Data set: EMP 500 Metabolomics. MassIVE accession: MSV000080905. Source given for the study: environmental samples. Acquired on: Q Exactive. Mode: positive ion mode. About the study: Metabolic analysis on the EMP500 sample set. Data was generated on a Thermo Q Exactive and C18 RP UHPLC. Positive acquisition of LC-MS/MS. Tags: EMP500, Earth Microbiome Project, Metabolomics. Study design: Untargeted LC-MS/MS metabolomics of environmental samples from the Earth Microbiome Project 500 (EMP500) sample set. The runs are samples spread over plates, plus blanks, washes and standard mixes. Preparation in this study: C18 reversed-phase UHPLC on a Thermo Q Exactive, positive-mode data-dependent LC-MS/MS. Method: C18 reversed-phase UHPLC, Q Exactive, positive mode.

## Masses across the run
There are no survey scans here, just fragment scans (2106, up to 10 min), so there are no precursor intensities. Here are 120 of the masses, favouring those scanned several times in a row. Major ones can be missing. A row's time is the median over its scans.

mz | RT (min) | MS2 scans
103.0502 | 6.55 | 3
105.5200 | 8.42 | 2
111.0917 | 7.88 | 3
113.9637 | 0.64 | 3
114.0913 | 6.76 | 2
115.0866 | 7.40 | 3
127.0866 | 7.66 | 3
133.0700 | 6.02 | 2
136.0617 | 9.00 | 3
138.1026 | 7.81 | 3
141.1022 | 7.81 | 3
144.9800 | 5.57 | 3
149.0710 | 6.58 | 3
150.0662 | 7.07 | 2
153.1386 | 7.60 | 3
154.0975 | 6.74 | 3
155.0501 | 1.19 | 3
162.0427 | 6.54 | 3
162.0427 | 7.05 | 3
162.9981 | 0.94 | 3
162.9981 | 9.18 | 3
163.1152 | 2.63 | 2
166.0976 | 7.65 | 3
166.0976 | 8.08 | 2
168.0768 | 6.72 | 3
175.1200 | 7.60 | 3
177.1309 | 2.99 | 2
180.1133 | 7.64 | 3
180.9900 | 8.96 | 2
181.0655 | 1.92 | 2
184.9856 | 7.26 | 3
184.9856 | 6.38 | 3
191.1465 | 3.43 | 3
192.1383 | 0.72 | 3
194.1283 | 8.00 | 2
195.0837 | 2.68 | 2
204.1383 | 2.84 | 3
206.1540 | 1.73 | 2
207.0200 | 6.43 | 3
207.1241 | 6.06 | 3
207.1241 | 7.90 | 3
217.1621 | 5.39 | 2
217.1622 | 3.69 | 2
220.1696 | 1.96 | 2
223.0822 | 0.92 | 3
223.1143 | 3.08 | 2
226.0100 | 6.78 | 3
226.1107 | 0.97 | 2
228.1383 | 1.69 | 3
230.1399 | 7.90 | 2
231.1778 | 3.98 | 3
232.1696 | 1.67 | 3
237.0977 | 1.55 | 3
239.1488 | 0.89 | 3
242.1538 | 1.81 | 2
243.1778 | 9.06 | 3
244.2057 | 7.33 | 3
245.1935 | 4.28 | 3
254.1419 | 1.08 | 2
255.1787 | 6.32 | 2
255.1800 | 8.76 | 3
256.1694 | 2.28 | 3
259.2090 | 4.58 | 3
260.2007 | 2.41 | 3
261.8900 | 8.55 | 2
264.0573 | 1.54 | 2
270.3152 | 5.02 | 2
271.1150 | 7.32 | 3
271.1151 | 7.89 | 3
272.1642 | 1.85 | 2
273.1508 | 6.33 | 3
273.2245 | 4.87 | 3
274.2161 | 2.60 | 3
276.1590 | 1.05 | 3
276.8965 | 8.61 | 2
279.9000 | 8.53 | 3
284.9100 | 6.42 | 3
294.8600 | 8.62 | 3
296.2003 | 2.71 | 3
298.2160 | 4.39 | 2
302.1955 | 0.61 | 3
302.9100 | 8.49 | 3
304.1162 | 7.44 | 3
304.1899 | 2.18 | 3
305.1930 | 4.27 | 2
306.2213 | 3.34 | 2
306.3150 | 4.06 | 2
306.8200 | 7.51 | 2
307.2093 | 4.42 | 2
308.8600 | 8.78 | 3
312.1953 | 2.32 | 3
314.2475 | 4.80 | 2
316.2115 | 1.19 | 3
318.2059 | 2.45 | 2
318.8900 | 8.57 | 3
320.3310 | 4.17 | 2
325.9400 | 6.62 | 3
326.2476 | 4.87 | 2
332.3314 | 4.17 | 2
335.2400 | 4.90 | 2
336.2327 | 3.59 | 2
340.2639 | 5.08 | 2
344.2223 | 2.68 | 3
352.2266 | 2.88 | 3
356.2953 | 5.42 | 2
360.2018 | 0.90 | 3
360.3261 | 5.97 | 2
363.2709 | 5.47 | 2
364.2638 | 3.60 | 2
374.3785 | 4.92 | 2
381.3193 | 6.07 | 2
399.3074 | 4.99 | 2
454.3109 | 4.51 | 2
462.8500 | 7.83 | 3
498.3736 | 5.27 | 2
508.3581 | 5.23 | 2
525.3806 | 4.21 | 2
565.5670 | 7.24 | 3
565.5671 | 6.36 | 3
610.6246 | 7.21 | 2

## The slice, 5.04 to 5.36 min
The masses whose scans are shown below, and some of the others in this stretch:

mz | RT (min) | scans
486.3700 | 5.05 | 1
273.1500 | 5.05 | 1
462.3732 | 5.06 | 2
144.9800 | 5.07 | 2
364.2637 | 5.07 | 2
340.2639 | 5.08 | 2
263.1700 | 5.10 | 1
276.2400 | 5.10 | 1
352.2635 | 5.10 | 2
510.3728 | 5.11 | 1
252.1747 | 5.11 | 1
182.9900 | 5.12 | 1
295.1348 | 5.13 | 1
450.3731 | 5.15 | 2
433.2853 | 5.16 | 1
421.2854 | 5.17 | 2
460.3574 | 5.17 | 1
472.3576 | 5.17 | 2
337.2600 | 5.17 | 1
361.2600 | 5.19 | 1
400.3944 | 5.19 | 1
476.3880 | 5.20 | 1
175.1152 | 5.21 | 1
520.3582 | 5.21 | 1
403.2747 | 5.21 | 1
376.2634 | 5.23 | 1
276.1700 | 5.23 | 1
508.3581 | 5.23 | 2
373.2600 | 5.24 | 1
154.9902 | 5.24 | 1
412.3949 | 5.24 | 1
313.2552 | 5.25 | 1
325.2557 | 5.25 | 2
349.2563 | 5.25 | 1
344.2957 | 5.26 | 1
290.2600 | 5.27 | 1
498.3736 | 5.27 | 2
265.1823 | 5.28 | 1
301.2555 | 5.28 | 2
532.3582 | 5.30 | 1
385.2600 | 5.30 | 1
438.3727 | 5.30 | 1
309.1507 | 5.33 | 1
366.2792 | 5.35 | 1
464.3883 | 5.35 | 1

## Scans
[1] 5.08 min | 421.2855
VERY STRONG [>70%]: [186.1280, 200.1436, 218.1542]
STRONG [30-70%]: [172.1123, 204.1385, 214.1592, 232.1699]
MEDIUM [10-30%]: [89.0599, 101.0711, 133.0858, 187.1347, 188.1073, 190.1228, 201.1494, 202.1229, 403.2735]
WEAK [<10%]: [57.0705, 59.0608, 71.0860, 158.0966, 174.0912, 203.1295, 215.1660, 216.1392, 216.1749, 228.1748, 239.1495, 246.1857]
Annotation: Best ion formula, uncertain: C27H37N2O2+. Estimated probability 0.82.
Peaks: 57.0705: C4H9+; 59.0608: C2H7N2+; 71.0860: C5H11+; 101.0711: C4H9N2O+; 158.0966: C11H12N+; 172.1123: C12H14N+; 174.0912: C11H12NO+; 186.1280: C13H16N+; 187.1347: C13H17N+•; 188.1073: C12H14NO+; 190.1228: C12H16NO+; 200.1436: C14H18N+; 202.1229: C13H16NO+; 204.1385: C13H18NO+; 214.1592: C15H20N+; 216.1392: C14H18NO+; 216.1749: C15H22N+; 218.1542: C14H20NO+; 228.1748: C16H22N+; 232.1699: C15H22NO+; 246.1857: C16H24NO+; 403.2735: C27H35N2O+

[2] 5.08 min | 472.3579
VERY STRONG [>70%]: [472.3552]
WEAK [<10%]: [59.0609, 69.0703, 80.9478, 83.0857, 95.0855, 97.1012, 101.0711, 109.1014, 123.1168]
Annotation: Low-mass fragments fit 123.1168 C9H15+, 109.1014 C8H13+, 101.0711 C4H9N2O+, 97.1012 C7H13+, 95.0855 C7H11+, 83.0857 C6H11+, 69.0703 C5H9+, 59.0609 C2H7N2+.

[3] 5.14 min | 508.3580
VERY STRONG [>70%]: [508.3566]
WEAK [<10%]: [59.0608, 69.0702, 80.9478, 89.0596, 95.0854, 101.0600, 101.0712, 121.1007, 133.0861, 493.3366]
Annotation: Low-mass fragments fit 121.1007 C9H13+, 101.0712 C4H9N2O+, 101.0600 C5H9O2+, 95.0854 C7H11+, 89.0596 C4H9O2+, 69.0702 C5H9+, 59.0608 C2H7N2+.

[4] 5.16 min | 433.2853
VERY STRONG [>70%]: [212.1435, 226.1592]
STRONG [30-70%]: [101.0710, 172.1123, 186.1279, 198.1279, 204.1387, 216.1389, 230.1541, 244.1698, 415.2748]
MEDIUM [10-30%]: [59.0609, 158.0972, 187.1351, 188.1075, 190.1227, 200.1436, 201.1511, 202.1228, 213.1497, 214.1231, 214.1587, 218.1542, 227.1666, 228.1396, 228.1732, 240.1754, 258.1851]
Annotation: Likely formula C28H36N2O2 ([M+H]+, ion C28H37N2O2+). Estimated probability 0.71.
Peaks: 59.0609: C2H7N2+; 101.0710: C4H9N2O+; 158.0972: C11H12N+; 172.1123: C12H14N+; 186.1279: C13H16N+; 187.1351: C13H17N+•; 188.1075: C12H14NO+; 190.1227: C12H16NO+; 198.1279: C14H16N+; 200.1436: C14H18N+; 201.1511: C14H19N+•; 202.1228: C13H16NO+; 204.1387: C13H18NO+; 212.1435: C15H18N+; 214.1231: C14H16NO+; 214.1587: C15H20N+; 216.1389: C14H18NO+; 218.1542: C14H20NO+; 226.1592: C16H20N+; 227.1666: C16H21N+•; 228.1396: C15H18NO+; 230.1541: C15H20NO+; 240.1754: C17H22N+; 244.1698: C16H22NO+; 258.1851: C17H24NO+; 415.2748: C28H35N2O+

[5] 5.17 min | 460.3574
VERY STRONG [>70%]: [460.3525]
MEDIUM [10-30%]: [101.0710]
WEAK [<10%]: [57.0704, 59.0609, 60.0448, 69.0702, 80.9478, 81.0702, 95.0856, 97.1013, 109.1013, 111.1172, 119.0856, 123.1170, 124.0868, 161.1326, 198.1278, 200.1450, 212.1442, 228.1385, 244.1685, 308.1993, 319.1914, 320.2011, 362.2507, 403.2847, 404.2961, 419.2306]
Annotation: Low-mass fragments fit 161.1326 C12H17+, 124.0868 C6H10N3+, 123.1170 C9H15+, 119.0856 C9H11+, 109.1013 C8H13+, 101.0710 C4H9N2O+, 97.1013 C7H13+, 95.0856 C7H11+, 81.0702 C6H9+, 69.0702 C5H9+, 59.0609 C2H7N2+, 57.0704 C4H9+.

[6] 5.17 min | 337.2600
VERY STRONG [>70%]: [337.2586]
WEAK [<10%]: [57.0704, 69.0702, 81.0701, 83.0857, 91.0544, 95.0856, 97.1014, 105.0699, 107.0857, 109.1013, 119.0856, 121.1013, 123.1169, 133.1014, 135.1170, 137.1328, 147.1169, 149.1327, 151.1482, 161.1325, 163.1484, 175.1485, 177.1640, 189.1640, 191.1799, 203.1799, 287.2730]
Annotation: Low-mass fragments fit 163.1484 C12H19+, 161.1325 C12H17+, 151.1482 C11H19+, 149.1327 C11H17+, 147.1169 C11H15+, 137.1328 C10H17+, 135.1170 C10H15+, 133.1014 C10H13+, 123.1169 C9H15+, 121.1013 C9H13+, 119.0856 C9H11+, 109.1013 C8H13+, 107.0857 C8H11+, 105.0699 C8H9+, 97.1014 C7H13+, 95.0856 C7H11+, 91.0544 C7H7+, 83.0857 C6H11+, 81.0701 C6H9+, 69.0702 C5H9+, 57.0704 C4H9+. Candidate ion formulas, none certain: C18H33N4O2+ 0.25.

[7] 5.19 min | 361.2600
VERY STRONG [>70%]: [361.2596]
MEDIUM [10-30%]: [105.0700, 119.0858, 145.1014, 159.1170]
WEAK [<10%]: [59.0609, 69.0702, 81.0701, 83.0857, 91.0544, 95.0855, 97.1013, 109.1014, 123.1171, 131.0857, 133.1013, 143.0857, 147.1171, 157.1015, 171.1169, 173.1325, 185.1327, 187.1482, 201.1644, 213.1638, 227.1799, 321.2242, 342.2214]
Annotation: Low-mass fragments fit 173.1325 C13H17+, 171.1169 C13H15+, 159.1170 C12H15+, 157.1015 C12H13+, 147.1171 C11H15+, 145.1014 C11H13+, 143.0857 C11H11+, 133.1013 C10H13+, 131.0857 C10H11+, 123.1171 C9H15+, 119.0858 C9H11+, 109.1014 C8H13+, 105.0700 C8H9+, 97.1013 C7H13+, 95.0855 C7H11+, 91.0544 C7H7+, 83.0857 C6H11+, 81.0701 C6H9+, 69.0702 C5H9+, 59.0609 C2H7N2+. Candidate ion formulas, none certain: C20H33N4O2+ 0.19.

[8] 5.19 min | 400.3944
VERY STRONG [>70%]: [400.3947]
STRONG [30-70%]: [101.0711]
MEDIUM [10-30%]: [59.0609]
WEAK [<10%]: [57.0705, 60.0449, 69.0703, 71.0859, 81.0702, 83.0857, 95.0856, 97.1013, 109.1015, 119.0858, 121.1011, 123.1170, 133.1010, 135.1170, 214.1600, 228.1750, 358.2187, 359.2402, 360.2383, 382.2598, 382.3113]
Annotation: Low-mass fragments fit 123.1170 C9H15+, 109.1015 C8H13+, 101.0711 C4H9N2O+, 95.0856 C7H11+, 81.0702 C6H9+, 60.0449 C2H6NO+, 59.0609 C2H7N2+.

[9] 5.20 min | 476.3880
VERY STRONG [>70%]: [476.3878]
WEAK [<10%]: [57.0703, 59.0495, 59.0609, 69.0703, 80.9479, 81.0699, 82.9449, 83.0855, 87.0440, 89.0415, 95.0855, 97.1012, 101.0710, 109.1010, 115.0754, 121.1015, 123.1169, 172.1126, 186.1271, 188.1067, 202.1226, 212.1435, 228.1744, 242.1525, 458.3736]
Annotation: Low-mass fragments fit 172.1126 C12H14N+, 123.1169 C9H15+, 121.1015 C9H13+, 109.1010 C8H13+, 101.0710 C4H9N2O+, 97.1012 C7H13+, 95.0855 C7H11+, 87.0440 C4H7O2+, 83.0855 C6H11+, 81.0699 C6H9+, 69.0703 C5H9+, 59.0609 C2H7N2+, 59.0495 C3H7O+, 57.0703 C4H9+. Candidate ion formulas, none certain: C25H54N3O3S+ 0.12.

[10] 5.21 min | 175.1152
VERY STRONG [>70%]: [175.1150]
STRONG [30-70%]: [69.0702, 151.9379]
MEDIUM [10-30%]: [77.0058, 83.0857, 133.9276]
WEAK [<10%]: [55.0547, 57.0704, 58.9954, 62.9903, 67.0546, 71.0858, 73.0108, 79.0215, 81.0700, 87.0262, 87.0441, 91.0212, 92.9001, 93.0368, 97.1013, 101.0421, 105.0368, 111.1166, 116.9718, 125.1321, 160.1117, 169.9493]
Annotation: Best ion formula, uncertain: C9H19OS+. Estimated probability 0.55.
Structure candidates for C9H18OS [M+H]+, most likely first: CCCCCCCCC=S=O (in silico) (0.13); none of these (0.87)
Peaks: 55.0547: C4H7+; 57.0704: C4H9+; 62.9903: CH3OS+; 67.0546: C5H7+; 69.0702: C5H9+; 71.0858: C5H11+; 73.0108: C3H5S+; 77.0058: C2H5OS+; 79.0215: C2H7OS+; 81.0700: C6H9+; 83.0857: C6H11+; 87.0262: C4H7S+; 91.0212: C3H7OS+; 93.0368: C3H9OS+; 97.1013: C7H13+; 105.0368: C4H9OS+; 175.1150: C9H19OS+ precursor

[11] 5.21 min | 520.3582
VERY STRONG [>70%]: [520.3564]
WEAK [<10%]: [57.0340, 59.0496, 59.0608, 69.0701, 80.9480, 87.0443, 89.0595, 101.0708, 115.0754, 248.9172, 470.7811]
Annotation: Low-mass fragments fit 101.0708 C4H9N2O+, 89.0595 C4H9O2+, 87.0443 C4H7O2+, 69.0701 C5H9+, 59.0608 C2H7N2+, 59.0496 C3H7O+, 57.0340 C3H5O+.

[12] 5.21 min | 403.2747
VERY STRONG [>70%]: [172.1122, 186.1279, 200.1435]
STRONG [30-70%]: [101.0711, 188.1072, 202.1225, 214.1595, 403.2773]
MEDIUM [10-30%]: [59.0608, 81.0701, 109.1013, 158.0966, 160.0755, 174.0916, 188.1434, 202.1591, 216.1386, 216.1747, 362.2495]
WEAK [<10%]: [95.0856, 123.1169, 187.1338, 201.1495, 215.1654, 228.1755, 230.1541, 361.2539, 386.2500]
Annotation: Likely formula C27H34N2O ([M+H]+, ion C27H35N2O+). Estimated probability 0.81.
Structure candidates for C27H34N2O [M+H]+, most likely first: COc1c(Cc2cc3c4c(c2C)CCCN4CCC3)cc2c3c1CCCN3CCC2 (0.29); CCCc1cn(CCCn2cc(CCC)c3cc(OC)ccc32)c2ccc(C)cc12 (0.12); none of these (0.59)
Peaks: 59.0608: C2H7N2+; 81.0701: C6H9+; 95.0856: C7H11+; 101.0711: C4H9N2O+; 109.1013: C8H13+; 123.1169: C9H15+; 158.0966: C11H12N+; 160.0755: C10H10NO+; 172.1122: C12H14N+; 174.0916: C11H12NO+; 186.1279: C13H16N+; 188.1072: C12H14NO+; 188.1434: C13H18N+; 200.1435: C14H18N+; 202.1225: C13H16NO+; 202.1591: C14H20N+; 214.1595: C15H20N+; 216.1386: C14H18NO+; 216.1747: C15H22N+; 228.1755: C16H22N+; 230.1541: C15H20NO+; 361.2539: C26H33O+; 362.2495: C25H32NO+; 386.2500: C27H32NO+; 403.2773: C27H35N2O+ precursor

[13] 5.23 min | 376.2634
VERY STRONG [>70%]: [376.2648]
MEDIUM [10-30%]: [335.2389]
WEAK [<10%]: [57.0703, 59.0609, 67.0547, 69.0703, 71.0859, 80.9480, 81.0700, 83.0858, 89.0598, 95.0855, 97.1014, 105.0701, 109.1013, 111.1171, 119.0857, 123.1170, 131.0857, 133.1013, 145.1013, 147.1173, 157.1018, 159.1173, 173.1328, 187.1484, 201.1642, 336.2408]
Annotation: Best ion formula, uncertain: C26H34NO+. Estimated probability 0.56.
Peaks: 57.0703: C4H9+; 67.0547: C5H7+; 69.0703: C5H9+; 71.0859: C5H11+; 81.0700: C6H9+; 83.0858: C6H11+; 95.0855: C7H11+; 97.1014: C7H13+; 105.0701: C8H9+; 109.1013: C8H13+; 111.1171: C8H15+; 119.0857: C9H11+; 123.1170: C9H15+; 131.0857: C10H11+; 133.1013: C10H13+; 145.1013: C11H13+; 147.1173: C11H15+; 157.1018: C12H13+; 159.1173: C12H15+; 173.1328: C13H17+; 187.1484: C14H19+; 201.1642: C15H21+; 335.2389: C24H31O+; 376.2648: C26H34NO+ precursor

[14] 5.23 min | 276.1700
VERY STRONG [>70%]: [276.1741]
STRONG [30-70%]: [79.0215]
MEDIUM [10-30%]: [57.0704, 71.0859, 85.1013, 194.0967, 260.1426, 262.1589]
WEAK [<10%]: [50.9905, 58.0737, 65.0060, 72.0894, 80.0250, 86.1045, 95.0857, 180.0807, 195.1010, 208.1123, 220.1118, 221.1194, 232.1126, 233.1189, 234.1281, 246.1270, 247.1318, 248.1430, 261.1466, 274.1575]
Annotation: Low-mass fragments fit 95.0857 C7H11+, 85.1013 C6H13+, 71.0859 C5H11+, 57.0704 C4H9+.

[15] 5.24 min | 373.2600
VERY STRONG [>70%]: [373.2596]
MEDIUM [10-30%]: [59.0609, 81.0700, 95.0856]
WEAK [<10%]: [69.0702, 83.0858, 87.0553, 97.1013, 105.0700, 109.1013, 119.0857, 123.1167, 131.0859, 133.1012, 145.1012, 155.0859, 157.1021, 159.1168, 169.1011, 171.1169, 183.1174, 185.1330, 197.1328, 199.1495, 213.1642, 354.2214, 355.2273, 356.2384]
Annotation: Best ion formula, uncertain: C20H37O6+. A better scan would help confirm this. Estimated probability 0.76.
Peaks: 69.0702: C5H9+; 81.0700: C6H9+; 83.0858: C6H11+; 95.0856: C7H11+; 97.1013: C7H13+; 105.0700: C8H9+; 109.1013: C8H13+; 119.0857: C9H11+; 123.1167: C9H15+; 131.0859: C10H11+; 133.1012: C10H13+; 145.1012: C11H13+; 155.0859: C12H11+; 157.1021: C12H13+; 159.1168: C12H15+; 169.1011: C13H13+; 171.1169: C13H15+; 183.1174: C14H15+; 185.1330: C14H17+; 197.1328: C15H17+; 373.2596: C20H37O6+ precursor

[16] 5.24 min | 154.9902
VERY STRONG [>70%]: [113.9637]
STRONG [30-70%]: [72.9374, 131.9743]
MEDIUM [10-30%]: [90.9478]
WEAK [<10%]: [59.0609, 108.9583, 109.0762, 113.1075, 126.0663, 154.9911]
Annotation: Reads as inorganic or metal-containing ion. Estimated probability 0.80.

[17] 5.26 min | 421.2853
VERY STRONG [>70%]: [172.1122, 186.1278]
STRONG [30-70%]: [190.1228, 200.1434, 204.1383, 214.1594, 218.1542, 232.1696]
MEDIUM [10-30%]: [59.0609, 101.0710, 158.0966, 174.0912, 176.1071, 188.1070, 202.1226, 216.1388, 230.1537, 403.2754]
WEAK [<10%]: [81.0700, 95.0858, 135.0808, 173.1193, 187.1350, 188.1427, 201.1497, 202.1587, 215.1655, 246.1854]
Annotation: Best ion formula, uncertain: C27H37N2O2+. Estimated probability 0.82.
Peaks: 59.0609: C2H7N2+; 95.0858: C7H11+; 101.0710: C4H9N2O+; 135.0808: C9H11O+; 158.0966: C11H12N+; 172.1122: C12H14N+; 174.0912: C11H12NO+; 176.1071: C11H14NO+; 186.1278: C13H16N+; 188.1070: C12H14NO+; 188.1427: C13H18N+; 190.1228: C12H16NO+; 200.1434: C14H18N+; 202.1226: C13H16NO+; 202.1587: C14H20N+; 204.1383: C13H18NO+; 214.1594: C15H20N+; 216.1388: C14H18NO+; 218.1542: C14H20NO+; 230.1537: C15H20NO+; 232.1696: C15H22NO+; 246.1854: C16H24NO+; 403.2754: C27H35N2O+

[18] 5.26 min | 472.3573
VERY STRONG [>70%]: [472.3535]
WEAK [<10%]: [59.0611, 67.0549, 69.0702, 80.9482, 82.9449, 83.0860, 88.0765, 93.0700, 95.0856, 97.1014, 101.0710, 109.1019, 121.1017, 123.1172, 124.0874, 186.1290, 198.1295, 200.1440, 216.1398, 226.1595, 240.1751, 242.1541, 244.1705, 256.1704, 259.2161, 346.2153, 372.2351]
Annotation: Low-mass fragments fit 123.1172 C9H15+, 121.1017 C9H13+, 109.1019 C8H13+, 101.0710 C4H9N2O+, 97.1014 C7H13+, 95.0856 C7H11+, 93.0700 C7H9+, 88.0765 C4H10NO+, 83.0860 C6H11+, 69.0702 C5H9+, 67.0549 C5H7+, 59.0611 C2H7N2+.

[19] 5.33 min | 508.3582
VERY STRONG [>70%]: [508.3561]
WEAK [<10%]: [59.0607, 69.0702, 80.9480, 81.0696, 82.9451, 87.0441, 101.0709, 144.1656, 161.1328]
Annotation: Low-mass fragments fit 161.1328 C12H17+, 101.0709 C4H9N2O+, 87.0441 C4H7O2+, 81.0696 C6H9+, 69.0702 C5H9+, 59.0607 C2H7N2+.

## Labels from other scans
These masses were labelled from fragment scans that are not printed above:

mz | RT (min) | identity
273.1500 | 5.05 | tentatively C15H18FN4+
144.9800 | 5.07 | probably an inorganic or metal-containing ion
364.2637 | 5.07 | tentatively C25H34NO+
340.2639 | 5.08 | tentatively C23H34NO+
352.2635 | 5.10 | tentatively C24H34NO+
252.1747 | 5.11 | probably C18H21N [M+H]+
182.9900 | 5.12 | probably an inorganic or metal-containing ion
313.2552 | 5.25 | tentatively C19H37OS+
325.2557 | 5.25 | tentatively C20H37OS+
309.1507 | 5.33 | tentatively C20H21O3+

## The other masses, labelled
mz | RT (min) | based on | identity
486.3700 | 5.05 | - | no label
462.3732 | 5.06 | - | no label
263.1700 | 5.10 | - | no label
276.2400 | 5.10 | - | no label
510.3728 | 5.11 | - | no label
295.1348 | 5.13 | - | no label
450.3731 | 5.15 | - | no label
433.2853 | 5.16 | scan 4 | probably C28H36N2O2 [M+H]+
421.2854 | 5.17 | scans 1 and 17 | tentatively C27H37N2O2+
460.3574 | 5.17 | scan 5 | no label
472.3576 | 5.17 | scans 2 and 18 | no label
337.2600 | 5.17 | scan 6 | no label
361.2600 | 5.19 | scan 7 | no label
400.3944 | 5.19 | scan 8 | no label
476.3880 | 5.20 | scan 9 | no label
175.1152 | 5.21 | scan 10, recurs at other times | tentatively C9H19OS+ (perhaps background, or a peak's tail)
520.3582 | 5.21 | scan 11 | no label
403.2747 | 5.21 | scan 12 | probably C27H34N2O [M+H]+
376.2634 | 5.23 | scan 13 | tentatively C26H34NO+
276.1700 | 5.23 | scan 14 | no label
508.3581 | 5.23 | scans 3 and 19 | no label
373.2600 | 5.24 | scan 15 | tentatively C20H37O6+
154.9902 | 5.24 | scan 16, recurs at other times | probably an inorganic or metal-containing ion (perhaps background, or a peak's tail)
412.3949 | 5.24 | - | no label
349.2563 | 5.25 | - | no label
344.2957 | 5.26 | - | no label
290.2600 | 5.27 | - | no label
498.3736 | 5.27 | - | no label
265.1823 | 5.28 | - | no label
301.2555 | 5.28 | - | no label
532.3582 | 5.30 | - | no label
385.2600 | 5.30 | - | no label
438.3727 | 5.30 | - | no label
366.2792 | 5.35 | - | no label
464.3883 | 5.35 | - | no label